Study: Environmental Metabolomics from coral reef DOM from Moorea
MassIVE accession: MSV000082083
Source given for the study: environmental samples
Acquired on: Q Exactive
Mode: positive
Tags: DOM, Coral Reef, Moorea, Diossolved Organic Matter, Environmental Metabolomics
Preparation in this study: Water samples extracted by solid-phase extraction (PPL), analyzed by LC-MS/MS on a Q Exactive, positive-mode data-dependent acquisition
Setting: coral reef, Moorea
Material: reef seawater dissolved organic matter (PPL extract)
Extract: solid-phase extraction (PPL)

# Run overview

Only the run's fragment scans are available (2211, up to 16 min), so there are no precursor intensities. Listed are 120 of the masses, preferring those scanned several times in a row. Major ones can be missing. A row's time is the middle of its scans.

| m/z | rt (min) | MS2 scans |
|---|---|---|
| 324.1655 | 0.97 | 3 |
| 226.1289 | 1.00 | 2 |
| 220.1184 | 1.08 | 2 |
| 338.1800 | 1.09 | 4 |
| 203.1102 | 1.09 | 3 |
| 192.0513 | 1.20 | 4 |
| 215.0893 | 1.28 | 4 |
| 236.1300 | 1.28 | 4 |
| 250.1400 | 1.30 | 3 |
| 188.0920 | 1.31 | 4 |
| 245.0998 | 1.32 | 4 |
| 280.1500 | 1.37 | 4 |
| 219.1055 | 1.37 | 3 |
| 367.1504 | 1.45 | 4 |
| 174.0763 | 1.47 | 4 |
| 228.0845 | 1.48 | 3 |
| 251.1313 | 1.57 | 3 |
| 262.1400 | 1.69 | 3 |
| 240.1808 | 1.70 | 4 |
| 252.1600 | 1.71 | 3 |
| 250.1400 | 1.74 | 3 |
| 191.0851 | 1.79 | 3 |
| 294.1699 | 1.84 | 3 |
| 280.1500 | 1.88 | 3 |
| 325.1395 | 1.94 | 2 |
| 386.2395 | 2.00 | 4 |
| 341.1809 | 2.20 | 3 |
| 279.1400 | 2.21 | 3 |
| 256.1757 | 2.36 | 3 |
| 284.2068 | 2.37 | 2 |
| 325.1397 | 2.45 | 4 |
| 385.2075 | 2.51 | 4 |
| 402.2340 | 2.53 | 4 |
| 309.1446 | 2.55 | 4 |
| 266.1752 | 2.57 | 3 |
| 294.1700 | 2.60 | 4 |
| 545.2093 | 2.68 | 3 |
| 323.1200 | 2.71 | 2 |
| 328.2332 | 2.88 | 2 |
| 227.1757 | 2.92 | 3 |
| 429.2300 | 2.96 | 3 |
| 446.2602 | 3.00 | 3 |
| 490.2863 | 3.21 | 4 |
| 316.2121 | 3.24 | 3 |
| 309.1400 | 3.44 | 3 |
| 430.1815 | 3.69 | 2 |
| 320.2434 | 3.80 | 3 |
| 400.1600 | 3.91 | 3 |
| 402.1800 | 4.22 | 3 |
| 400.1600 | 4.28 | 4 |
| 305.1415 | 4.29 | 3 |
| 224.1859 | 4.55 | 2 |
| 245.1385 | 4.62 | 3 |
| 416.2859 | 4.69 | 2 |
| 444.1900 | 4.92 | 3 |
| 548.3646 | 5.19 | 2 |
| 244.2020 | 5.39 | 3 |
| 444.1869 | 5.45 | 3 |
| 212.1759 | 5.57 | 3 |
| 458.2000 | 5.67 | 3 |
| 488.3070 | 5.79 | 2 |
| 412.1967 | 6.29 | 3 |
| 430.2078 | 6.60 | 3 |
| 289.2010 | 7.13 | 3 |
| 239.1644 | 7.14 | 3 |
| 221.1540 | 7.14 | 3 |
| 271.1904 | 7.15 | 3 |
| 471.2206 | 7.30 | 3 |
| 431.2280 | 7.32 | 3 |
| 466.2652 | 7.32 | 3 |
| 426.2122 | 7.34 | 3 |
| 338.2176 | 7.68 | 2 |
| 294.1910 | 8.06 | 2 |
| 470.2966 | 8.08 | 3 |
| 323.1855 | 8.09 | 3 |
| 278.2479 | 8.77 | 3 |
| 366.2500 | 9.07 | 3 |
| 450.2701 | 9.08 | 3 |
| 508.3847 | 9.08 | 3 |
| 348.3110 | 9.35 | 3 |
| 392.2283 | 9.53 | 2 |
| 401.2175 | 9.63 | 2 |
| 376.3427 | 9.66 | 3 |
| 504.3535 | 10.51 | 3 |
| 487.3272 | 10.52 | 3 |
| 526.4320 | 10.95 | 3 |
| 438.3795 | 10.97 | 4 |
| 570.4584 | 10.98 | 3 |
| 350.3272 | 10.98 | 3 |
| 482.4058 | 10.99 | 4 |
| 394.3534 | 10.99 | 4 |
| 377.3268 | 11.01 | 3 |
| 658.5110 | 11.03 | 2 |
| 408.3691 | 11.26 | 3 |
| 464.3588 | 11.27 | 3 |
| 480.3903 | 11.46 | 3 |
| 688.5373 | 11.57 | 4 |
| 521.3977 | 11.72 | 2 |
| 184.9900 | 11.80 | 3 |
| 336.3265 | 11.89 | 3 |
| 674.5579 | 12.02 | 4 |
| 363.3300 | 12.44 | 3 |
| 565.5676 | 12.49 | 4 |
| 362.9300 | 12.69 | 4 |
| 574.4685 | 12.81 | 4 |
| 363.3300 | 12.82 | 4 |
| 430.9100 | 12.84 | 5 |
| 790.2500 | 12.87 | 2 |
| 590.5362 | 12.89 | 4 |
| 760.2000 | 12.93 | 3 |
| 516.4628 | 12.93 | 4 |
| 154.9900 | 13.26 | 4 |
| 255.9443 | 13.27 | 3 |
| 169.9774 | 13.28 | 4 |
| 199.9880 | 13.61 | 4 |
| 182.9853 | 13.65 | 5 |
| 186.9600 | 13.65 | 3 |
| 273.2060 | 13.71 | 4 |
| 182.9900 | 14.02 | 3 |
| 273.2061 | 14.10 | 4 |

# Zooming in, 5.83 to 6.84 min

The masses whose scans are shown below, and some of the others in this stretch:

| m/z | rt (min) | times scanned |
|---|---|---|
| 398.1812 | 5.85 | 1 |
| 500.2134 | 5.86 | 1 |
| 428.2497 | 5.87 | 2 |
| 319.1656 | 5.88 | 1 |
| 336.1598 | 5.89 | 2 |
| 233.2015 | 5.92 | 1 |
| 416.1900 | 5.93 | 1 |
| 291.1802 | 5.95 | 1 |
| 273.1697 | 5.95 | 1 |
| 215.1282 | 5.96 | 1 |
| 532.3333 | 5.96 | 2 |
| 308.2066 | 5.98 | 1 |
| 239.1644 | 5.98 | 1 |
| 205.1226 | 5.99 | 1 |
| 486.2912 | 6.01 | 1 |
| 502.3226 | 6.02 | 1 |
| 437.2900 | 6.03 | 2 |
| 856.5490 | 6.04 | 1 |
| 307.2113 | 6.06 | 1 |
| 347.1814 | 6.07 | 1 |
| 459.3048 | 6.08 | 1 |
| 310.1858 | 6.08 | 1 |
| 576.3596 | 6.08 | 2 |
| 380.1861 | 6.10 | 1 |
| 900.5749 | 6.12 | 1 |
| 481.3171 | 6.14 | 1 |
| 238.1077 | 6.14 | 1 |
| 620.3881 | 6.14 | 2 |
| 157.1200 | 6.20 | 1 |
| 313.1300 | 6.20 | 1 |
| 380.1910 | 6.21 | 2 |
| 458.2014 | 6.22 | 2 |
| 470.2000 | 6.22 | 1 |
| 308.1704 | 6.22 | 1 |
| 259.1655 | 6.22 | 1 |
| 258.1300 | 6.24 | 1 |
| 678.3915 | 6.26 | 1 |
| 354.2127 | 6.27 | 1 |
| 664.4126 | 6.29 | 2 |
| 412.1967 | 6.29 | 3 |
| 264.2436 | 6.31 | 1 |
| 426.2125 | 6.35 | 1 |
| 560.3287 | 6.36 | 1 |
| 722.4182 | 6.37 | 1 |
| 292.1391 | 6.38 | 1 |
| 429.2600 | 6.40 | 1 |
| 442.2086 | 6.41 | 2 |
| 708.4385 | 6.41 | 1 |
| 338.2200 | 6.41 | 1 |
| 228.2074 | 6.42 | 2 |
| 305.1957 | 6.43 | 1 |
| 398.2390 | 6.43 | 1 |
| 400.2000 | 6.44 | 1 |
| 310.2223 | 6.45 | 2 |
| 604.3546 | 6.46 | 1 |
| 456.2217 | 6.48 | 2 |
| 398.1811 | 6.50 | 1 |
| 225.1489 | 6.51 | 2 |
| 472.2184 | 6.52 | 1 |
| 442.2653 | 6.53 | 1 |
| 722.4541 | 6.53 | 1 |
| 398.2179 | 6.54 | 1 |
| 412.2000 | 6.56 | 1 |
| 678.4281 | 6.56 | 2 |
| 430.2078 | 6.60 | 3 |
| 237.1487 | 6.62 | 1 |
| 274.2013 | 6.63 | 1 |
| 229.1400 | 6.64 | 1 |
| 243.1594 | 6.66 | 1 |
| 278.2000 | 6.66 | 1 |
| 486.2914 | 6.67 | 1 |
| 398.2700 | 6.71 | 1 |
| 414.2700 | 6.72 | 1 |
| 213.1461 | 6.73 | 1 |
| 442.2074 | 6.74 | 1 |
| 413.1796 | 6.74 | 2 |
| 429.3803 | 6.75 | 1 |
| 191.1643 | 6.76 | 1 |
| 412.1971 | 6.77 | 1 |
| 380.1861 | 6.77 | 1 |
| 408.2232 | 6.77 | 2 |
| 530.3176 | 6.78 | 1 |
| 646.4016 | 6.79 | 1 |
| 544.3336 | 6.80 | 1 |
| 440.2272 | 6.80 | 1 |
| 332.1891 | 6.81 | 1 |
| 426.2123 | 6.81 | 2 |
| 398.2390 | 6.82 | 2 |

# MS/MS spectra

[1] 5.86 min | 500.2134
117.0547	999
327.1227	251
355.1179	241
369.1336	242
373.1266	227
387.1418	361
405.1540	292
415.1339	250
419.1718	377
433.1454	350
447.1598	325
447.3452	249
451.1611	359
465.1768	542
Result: C23H34NO11+; most likely C23H30O11 as [M+NH4]+. No structure assigned. (p = 0.96).
Peak formulas, by exact mass: 117.0547 C5H9O3+; 355.1179 C20H19O6+; 369.1336 C21H21O6+; 405.1540 C21H25O8+; 419.1718 C22H27O8+; 451.1611 C22H27O10+; 465.1768 C23H29O10+

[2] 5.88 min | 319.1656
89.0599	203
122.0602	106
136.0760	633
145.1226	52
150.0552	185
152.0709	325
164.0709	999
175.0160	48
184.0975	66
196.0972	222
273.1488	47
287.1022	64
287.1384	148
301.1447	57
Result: C17H23N2O4+; most likely C17H22N2O4 as [M+H]+. No structure assigned. (p = 0.89).
Peak formulas, by exact mass: 122.0602 C7H8NO+; 136.0760 C8H10NO+; 145.1226 C8H17O2+; 150.0552 C8H8NO2+; 152.0709 C8H10NO2+; 164.0709 C9H10NO2+; 184.0975 C9H14NO3+; 196.0972 C10H14NO3+; 287.1384 C16H19N2O3+

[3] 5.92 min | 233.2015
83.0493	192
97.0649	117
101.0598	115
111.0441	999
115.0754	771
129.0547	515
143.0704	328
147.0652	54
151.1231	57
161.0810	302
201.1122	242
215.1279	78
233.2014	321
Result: Small ions: 151.1231 C9H15N2+.

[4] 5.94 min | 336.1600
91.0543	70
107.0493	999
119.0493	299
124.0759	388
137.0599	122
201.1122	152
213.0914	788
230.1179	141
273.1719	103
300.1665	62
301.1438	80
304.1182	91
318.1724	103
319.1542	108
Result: C21H22NO3+; most likely C21H21NO3 as [M+H]+. No structure assigned. (p = 0.94).
Peak formulas, by exact mass: 91.0543 C7H7+; 107.0493 C7H7O+; 119.0493 C8H7O+; 124.0759 C7H10NO+; 137.0599 C8H9O2+; 213.0914 C14H13O2+; 230.1179 C14H16NO2+

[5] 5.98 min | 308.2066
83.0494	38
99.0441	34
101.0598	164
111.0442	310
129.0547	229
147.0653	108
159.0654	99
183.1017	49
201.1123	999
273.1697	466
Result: Composition C14H30NO6+; not identified further. (p = 0.99). Likely class: Fatty Acyls.
Peak formulas, by exact mass: 101.0598 C5H9O2+; 111.0442 C6H7O2+; 129.0547 C6H9O3+; 147.0653 C6H11O4+; 159.0654 C7H11O4+; 273.1697 C14H25O5+

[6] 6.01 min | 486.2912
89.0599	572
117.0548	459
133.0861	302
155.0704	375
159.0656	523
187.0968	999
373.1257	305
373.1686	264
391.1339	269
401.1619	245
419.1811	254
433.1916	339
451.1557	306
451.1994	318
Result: Composition C21H44NO11+; not identified further. A better scan would help confirm this. Much of the strong signal is not assigned to this ion.

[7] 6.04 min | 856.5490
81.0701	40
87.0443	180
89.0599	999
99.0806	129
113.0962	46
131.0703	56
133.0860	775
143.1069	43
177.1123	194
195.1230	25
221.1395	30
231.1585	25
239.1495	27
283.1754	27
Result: Tentative composition C38H82NO19+. (p = 0.66). Likely class: Organooxygen compounds.
Ranked candidates for C38H78O19 [M+NH4]+: CCC(CO)(COCCOCCOCCOCCOCCOCCOCCOCCO)COCCOCCOCCOCCOCCOCCOCCOCCO (in silico) 8%; OCCOCCOCCOCCOCCOCCOCCOCCOCCCCOCCOCCOCCOCCOCCOCCOCCOCCOCCO 4%; something else 88%
Peak formulas, by exact mass: 87.0443 C4H7O2+; 89.0599 C4H9O2+; 99.0806 C6H11O+; 113.0962 C7H13O+; 131.0703 C6H11O3+; 133.0860 C6H13O3+; 143.1069 C8H15O2+; 177.1123 C8H17O4+

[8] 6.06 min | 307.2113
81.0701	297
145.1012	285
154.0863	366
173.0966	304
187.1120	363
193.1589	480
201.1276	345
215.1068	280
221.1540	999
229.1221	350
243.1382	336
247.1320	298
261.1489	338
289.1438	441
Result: Composition C15H31O6+; not identified further. Another ion of the same compound would help confirm this. (p = 0.92).
Peak formulas, by exact mass: 81.0701 C6H9+; 145.1012 C11H13+; 193.1589 C13H21O+; 221.1540 C14H21O2+

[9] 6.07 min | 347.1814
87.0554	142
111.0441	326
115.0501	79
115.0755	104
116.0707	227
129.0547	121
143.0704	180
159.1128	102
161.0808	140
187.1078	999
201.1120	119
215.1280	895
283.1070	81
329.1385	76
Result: C15H27N2O7+; most likely C15H26N2O7 as [M+H]+. No structure assigned. (p = 0.89).
Peak formulas, by exact mass: 87.0554 C3H7N2O+; 111.0441 C6H7O2+; 115.0501 C4H7N2O2+; 115.0755 C6H11O2+; 116.0707 C5H10NO2+; 129.0547 C6H9O3+; 143.0704 C7H11O3+; 159.1128 C7H15N2O2+; 161.0808 C7H13O4+; 187.1078 C8H15N2O3+; 201.1120 C10H17O4+; 215.1280 C11H19O4+

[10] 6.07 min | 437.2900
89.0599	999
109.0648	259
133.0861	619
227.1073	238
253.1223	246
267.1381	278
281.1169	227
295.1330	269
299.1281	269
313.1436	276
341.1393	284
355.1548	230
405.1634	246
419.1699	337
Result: Tentative composition C25H41O6+. (p = 0.88).
Peak formulas, by exact mass: 109.0648 C7H9O+; 227.1073 C15H15O2+

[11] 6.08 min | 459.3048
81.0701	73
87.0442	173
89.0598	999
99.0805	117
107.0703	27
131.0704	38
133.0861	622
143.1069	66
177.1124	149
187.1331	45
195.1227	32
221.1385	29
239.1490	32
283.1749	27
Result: Small ions: 143.1069 C8H15O2+, 133.0861 C6H13O3+, 99.0805 C6H11O+, 89.0598 C4H9O2+, 87.0442 C4H7O2+, 81.0701 C6H9+.

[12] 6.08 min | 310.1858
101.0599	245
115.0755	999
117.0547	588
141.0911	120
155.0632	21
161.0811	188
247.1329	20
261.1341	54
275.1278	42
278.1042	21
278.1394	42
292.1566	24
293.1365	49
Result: C13H28NO7+; most likely C13H24O7 as [M+NH4]+. No structure assigned. (p = 0.78).
Peak formulas, by exact mass: 101.0599 C5H9O2+; 115.0755 C6H11O2+; 117.0547 C5H9O3+; 141.0911 C8H13O2+; 161.0811 C7H13O4+; 261.1341 C12H21O6+

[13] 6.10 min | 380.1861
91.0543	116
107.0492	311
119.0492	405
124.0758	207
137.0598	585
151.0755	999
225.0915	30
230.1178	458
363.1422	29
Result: C23H26NO4+; most likely C23H25NO4 as [M+H]+. No structure assigned. (p = 0.95).
Peak formulas, by exact mass: 91.0543 C7H7+; 107.0492 C7H7O+; 119.0492 C8H7O+; 124.0758 C7H10NO+; 137.0598 C8H9O2+; 151.0755 C9H11O2+; 230.1178 C14H16NO2+

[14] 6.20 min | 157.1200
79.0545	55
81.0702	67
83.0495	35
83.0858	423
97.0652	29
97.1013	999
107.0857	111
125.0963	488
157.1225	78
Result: Small ions: 83.0858 C6H11+, 81.0702 C6H9+.

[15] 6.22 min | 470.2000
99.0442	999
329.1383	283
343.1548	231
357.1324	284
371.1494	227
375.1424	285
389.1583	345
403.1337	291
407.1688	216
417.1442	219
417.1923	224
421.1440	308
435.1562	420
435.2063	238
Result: Small ions: 99.0442 C5H7O2+.

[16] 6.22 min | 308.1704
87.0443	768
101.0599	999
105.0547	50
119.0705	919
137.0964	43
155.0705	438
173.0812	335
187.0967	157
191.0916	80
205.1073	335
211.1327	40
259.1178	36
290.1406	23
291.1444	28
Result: Tentatively COC(=O)CC(C)OC(=O)CC(C)OC(=O)CC(C)O (C13H22O7, [M+NH4]+). (p = 0.51). Likely class: Carboxylic acids and derivatives.
Ranked candidates for C13H22O7 [M+NH4]+: COC(=O)CC(C)OC(=O)CC(C)OC(=O)CC(C)O 51%; something else 49%
Peak formulas, by exact mass: 87.0443 C4H7O2+; 101.0599 C5H9O2+; 105.0547 C4H9O3+; 119.0705 C5H11O3+; 137.0964 C9H13O+; 155.0705 C8H11O3+; 173.0812 C8H13O4+; 187.0967 C9H15O4+; 191.0916 C8H15O5+; 205.1073 C9H17O5+; 211.1327 C12H19O3+

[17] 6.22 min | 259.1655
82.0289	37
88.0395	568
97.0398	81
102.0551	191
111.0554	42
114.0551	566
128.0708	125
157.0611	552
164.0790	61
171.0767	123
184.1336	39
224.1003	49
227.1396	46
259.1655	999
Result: C12H23N2O4+; most likely C12H22N2O4 as [M+H]+. No structure assigned. (p = 0.85).
Peak formulas, by exact mass: 82.0289 C4H4NO+; 88.0395 C3H6NO2+; 97.0398 C4H5N2O+; 102.0551 C4H8NO2+; 111.0554 C5H7N2O+; 114.0551 C5H8NO2+; 128.0708 C6H10NO2+; 157.0611 C6H9N2O3+; 171.0767 C7H11N2O3+; 184.1336 C10H18NO2+; 227.1396 C11H19N2O3+; 259.1655 C12H23N2O4+ precursor

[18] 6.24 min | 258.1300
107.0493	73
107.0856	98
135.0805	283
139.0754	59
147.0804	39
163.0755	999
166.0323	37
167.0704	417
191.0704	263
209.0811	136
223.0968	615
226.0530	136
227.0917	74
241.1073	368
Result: Small ions: 107.0856 C8H11+.

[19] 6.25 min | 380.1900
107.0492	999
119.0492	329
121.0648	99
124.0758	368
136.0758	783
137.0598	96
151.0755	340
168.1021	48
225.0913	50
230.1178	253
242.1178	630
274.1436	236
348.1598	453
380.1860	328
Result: Candidate ion formulas, none certain: C20H30NO4S+, score 0.44. Small ions: 151.0755 C9H11O2+, 137.0598 C8H9O2+, 136.0758 C8H10NO+, 124.0758 C7H10NO+, 121.0648 C8H9O+, 107.0492 C7H7O+.

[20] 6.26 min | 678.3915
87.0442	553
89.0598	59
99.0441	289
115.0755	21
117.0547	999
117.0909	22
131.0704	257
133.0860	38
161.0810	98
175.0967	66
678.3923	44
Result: [M+NH4]+ of C29H56O16; a weak lead is COC(=O)CCOCCOCCOCCOCCOCCOCCOCCOCCOCCOCCOCCOCC(=O)OC or something close to it. (p = 0.50).
Ranked candidates for C29H56O16 [M+NH4]+: COC(=O)CCOCCOCCOCCOCCOCCOCCOCCOCCOCCOCCOCCOCC(=O)OC 37%; COC(=O)CCOCCOCCOCCOCCOCCOCCOCCOCCOCCOCCOCCOCCC(=O)O 25%; CC(=O)OCCOCCOCCOCCOCCOCCOCCOCCOCCOCCOCCOCCOCCC(=O)O 7%; COC(=O)COCCOCCOCCOCCOCCOCCOCCOCCOCCOCCOCCOCCOC(C)=O 4%; something else 27%
Peak formulas, by exact mass: 87.0442 C4H7O2+; 89.0598 C4H9O2+; 99.0441 C5H7O2+; 117.0547 C5H9O3+; 131.0704 C6H11O3+; 161.0810 C7H13O4+; 175.0967 C8H15O4+; 678.3923 C29H60NO16+ precursor

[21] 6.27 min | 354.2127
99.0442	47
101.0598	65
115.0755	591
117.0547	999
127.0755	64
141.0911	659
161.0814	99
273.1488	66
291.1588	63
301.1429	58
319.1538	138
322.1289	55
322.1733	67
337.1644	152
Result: C15H32NO8+; most likely C15H28O8 as [M+NH4]+. No structure assigned. (p = 0.88).
Peak formulas, by exact mass: 99.0442 C5H7O2+; 101.0598 C5H9O2+; 115.0755 C6H11O2+; 117.0547 C5H9O3+; 127.0755 C7H11O2+; 141.0911 C8H13O2+; 161.0814 C7H13O4+

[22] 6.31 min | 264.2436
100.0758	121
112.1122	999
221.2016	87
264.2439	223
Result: Tentative composition C16H30N3+. (p = 0.57).
Peak formulas, by exact mass: 112.1122 C7H14N+; 221.2016 C14H25N2+; 264.2439 C16H30N3+ precursor

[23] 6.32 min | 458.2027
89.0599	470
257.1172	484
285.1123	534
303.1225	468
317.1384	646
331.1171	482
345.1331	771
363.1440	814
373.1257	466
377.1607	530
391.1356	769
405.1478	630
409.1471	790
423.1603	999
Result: C21H32NO10+; most likely C21H28O10 as [M+NH4]+. No structure assigned. (p = 0.94).
Peak formulas, by exact mass: 89.0599 C4H9O2+; 317.1384 C18H21O5+; 331.1171 C18H19O6+; 345.1331 C19H21O6+; 363.1440 C19H23O7+; 377.1607 C20H25O7+

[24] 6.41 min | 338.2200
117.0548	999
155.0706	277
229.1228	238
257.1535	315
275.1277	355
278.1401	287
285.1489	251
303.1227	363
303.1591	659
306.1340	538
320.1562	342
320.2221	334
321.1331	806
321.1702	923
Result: Small ions: 117.0548 C5H9O3+.

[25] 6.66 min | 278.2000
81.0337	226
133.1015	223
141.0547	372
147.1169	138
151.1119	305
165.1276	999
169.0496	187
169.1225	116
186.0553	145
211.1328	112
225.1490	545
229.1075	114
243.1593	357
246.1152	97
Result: No annotation.

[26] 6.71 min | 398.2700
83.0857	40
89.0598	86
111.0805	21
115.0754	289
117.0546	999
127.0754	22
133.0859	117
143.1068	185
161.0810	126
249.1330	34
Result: Candidate ion formulas, none certain: C25H36NO3+, score 0.60. If right, neutral C25H35NO3, [M+H]+. If C25H36NO3+: peaks explained: 143.1068 C8H15O2+, 117.0546 C5H9O3+, 115.0754 C6H11O2+.

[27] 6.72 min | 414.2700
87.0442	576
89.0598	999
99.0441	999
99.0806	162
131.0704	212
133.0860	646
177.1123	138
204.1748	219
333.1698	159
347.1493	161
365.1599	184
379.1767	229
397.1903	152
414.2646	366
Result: Tentative composition C18H40NO9+. (p = 0.67).
Peak formulas, by exact mass: 87.0442 C4H7O2+; 89.0598 C4H9O2+; 99.0441 C5H7O2+; 99.0806 C6H11O+; 131.0704 C6H11O3+; 133.0860 C6H13O3+; 177.1123 C8H17O4+; 204.1748 C14H22N+

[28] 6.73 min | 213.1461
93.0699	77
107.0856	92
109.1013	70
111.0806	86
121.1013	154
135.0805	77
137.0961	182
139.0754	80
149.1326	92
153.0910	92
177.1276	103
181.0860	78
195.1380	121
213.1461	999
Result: Composition C10H22NaO3+; not identified further. Another ion of the same compound would help confirm this.

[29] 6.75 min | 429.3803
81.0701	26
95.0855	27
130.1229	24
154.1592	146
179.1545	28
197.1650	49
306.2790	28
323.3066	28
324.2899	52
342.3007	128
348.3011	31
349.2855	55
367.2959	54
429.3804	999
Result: Candidate ion formulas, none certain: C23H49N4O3+, score 0.14. Small ions: 154.1592 C10H20N+, 130.1229 C7H16NO+, 95.0855 C7H11+, 81.0701 C6H9+.

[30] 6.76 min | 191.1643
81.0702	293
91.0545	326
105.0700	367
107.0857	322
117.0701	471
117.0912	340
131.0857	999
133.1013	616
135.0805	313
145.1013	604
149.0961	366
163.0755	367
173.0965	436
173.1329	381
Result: Small ions: 117.0912 C6H13O2+.

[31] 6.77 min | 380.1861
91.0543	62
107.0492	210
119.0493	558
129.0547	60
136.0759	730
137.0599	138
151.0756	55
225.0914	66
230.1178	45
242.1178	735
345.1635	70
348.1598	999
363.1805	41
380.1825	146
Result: C23H26NO4+; most likely C23H25NO4 as [M+H]+. No structure assigned. (p = 1.00).
Peak formulas, by exact mass: 91.0543 C7H7+; 107.0492 C7H7O+; 119.0493 C8H7O+; 129.0547 C6H9O3+; 136.0759 C8H10NO+; 137.0599 C8H9O2+; 151.0756 C9H11O2+; 225.0914 C15H13O2+; 230.1178 C14H16NO2+; 242.1178 C15H16NO2+; 348.1598 C22H22NO3+; 380.1825 C23H26NO4+ precursor

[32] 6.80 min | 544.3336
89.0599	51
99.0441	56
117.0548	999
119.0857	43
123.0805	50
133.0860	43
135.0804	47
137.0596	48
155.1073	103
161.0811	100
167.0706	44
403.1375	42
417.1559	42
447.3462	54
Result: C24H50NO12+; most likely C24H46O12 as [M+NH4]+. No structure assigned. A better scan would help confirm this. (p = 0.90).
Ranked candidates for C24H46O12 [M+NH4]+: C=CCOCCOCCOCCOCCOCCOCCOCCOCCOCCOCC(=O)OC 35%; COC(=O)COCCOCCOCCOCCOCCOCCOCCOCCOC1CCCCO1 3%; something else 62%
Peak formulas, by exact mass: 89.0599 C4H9O2+; 99.0441 C5H7O2+; 117.0548 C5H9O3+; 119.0857 C9H11+; 123.0805 C8H11O+; 133.0860 C6H13O3+; 135.0804 C9H11O+; 137.0596 C8H9O2+; 155.1073 C9H15O2+; 161.0811 C7H13O4+; 167.0706 C9H11O3+

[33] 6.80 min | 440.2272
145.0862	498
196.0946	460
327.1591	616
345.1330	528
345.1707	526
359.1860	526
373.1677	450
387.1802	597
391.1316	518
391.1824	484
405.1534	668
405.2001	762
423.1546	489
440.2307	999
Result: C22H34NO8+; most likely C22H30O8 as [M+NH4]+. No structure assigned. (p = 0.94).
Peak formulas, by exact mass: 145.0862 C7H13O3+; 327.1591 C20H23O4+; 345.1330 C19H21O6+; 345.1707 C20H25O5+; 359.1860 C21H27O5+; 387.1802 C22H27O6+; 440.2307 C22H34NO8+ precursor

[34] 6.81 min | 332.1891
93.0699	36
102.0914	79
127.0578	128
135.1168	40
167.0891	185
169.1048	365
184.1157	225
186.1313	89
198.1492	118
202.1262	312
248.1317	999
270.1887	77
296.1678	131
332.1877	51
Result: C16H30NO4S+; most likely C16H29NO4S as [M+H]+. No structure assigned. (p = 0.90).
Peak formulas, by exact mass: 102.0914 C5H12NO+; 127.0578 C7H11S+; 135.1168 C10H15+; 167.0891 C10H15S+; 169.1048 C10H17S+; 184.1157 C10H18NS+; 186.1313 C10H20NS+; 198.1492 C11H20NO2+; 202.1262 C10H20NOS+; 248.1317 C11H22NO3S+; 270.1887 C15H28NOS+; 296.1678 C16H26NO2S+; 332.1877 C16H30NO4S+ precursor

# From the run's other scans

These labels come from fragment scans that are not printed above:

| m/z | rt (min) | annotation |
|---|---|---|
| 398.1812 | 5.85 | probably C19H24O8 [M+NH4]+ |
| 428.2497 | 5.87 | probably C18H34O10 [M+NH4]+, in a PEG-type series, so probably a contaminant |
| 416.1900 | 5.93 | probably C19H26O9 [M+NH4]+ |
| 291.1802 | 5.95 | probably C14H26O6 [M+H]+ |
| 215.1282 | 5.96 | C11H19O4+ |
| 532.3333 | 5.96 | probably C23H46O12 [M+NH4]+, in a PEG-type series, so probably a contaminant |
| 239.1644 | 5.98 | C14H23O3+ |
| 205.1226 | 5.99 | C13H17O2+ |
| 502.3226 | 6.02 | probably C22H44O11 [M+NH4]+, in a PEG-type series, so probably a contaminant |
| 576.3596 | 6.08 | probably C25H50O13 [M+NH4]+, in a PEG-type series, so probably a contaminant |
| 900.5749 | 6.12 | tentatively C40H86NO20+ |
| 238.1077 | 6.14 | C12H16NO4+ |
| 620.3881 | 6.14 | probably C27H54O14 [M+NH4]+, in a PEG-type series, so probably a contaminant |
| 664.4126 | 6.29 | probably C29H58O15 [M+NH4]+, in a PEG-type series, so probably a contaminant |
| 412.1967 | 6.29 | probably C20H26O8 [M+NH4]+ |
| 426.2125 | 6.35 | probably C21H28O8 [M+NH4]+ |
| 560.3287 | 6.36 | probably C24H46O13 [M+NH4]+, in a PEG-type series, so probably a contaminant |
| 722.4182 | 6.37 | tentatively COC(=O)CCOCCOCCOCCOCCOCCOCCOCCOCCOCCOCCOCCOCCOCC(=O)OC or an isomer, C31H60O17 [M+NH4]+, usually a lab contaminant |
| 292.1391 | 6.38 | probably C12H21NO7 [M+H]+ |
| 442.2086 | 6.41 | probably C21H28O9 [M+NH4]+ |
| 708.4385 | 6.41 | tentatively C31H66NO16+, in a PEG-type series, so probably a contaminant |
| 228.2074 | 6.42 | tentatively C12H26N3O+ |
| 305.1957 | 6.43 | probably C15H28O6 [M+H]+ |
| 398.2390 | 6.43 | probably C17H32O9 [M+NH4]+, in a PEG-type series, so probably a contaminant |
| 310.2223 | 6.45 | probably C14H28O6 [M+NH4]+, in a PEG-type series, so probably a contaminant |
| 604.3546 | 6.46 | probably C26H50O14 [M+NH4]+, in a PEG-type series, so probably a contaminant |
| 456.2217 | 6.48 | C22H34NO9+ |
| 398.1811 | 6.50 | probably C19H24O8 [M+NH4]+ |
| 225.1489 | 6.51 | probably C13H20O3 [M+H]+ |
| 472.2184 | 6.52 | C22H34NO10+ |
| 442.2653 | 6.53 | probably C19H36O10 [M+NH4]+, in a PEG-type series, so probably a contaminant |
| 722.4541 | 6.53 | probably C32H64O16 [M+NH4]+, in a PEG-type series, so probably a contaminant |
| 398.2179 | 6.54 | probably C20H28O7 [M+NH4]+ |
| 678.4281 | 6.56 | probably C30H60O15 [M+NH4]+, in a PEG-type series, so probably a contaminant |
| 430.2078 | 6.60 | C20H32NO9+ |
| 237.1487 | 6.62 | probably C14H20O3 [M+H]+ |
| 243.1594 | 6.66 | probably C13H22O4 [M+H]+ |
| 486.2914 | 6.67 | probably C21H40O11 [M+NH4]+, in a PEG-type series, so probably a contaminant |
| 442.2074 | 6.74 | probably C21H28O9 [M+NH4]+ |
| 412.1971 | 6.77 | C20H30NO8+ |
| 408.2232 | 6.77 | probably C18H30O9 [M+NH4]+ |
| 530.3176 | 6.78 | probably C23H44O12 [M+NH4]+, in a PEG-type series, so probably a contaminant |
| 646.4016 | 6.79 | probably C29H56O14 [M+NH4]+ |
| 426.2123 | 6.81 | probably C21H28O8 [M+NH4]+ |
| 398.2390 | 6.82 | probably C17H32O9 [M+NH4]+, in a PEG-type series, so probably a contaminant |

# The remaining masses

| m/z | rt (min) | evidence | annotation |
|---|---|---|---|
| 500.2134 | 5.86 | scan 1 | probably C23H30O11 [M+NH4]+ |
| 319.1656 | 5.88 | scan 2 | probably C17H22N2O4 [M+H]+ |
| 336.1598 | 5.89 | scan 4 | probably C21H21NO3 [M+H]+ |
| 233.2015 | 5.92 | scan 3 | unassigned |
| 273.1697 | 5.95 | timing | probably [M+H-H2O]+ of the molecule that gives 291.1802 (C14H26O6) |
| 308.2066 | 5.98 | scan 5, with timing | probably [M+NH4]+ of the molecule that gives 291.1802 (C14H26O6) |
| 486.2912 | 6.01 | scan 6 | probably C21H44NO11+ (the spectrum may be mixed), in a PEG-type series, so probably a contaminant |
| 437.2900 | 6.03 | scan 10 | tentatively C25H41O6+ |
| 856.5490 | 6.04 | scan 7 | tentatively C38H82NO19+ |
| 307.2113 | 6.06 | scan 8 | probably C15H31O6+ |
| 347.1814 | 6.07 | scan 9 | probably C15H26N2O7 [M+H]+ |
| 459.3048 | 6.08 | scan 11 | unassigned |
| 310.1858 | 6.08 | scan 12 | probably C13H24O7 [M+NH4]+, in a PEG-type series, so probably a contaminant |
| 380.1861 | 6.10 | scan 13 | probably C23H25NO4 [M+H]+ |
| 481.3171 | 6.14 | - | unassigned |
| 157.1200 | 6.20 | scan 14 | unassigned |
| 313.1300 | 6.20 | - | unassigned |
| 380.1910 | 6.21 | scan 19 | unassigned |
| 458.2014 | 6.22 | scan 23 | probably C21H28O10 [M+NH4]+ |
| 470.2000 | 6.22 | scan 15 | unassigned |
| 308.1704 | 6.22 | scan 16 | tentatively COC(=O)CC(C)OC(=O)CC(C)OC(=O)CC(C)O, C13H22O7 [M+NH4]+ |
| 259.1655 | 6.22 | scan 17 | probably C12H22N2O4 [M+H]+ |
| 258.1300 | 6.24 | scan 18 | unassigned |
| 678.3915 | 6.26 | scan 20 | tentatively COC(=O)CCOCCOCCOCCOCCOCCOCCOCCOCCOCCOCCOCCOCC(=O)OC or an isomer, C29H56O16 [M+NH4]+, usually a lab contaminant |
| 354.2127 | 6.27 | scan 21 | probably C15H28O8 [M+NH4]+, in a PEG-type series, so probably a contaminant |
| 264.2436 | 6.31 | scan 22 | tentatively C16H30N3+ |
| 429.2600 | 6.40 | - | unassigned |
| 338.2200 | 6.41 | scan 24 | unassigned |
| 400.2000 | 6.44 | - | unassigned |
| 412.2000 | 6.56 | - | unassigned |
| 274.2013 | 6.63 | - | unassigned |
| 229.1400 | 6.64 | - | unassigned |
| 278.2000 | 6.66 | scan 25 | unassigned |
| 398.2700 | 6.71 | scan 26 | unassigned |
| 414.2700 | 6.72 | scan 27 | tentatively C18H40NO9+ |
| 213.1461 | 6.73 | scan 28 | probably C10H22NaO3+ |
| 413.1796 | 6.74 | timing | probably [M+Na]+ of the molecule that gives 408.2232 (C18H30O9) |
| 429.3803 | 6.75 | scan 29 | unassigned |
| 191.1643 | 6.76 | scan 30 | unassigned |
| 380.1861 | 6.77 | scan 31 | probably C23H25NO4 [M+H]+ |
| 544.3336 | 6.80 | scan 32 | probably C24H46O12 [M+NH4]+ |
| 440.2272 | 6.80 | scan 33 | probably C22H30O8 [M+NH4]+ |
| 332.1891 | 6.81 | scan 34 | probably C16H29NO4S [M+H]+ |

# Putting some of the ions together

- At 5.95 min, 3 masses probably come from one molecule, C14H26O6: 291.1802 [M+H]+, 308.2066 [M+NH4]+ and 273.1697 [M+H-H2O]+.
- At 6.77 min, 2 masses probably come from one molecule, C18H30O9: 408.2232 [M+NH4]+ and 413.1796 [M+Na]+.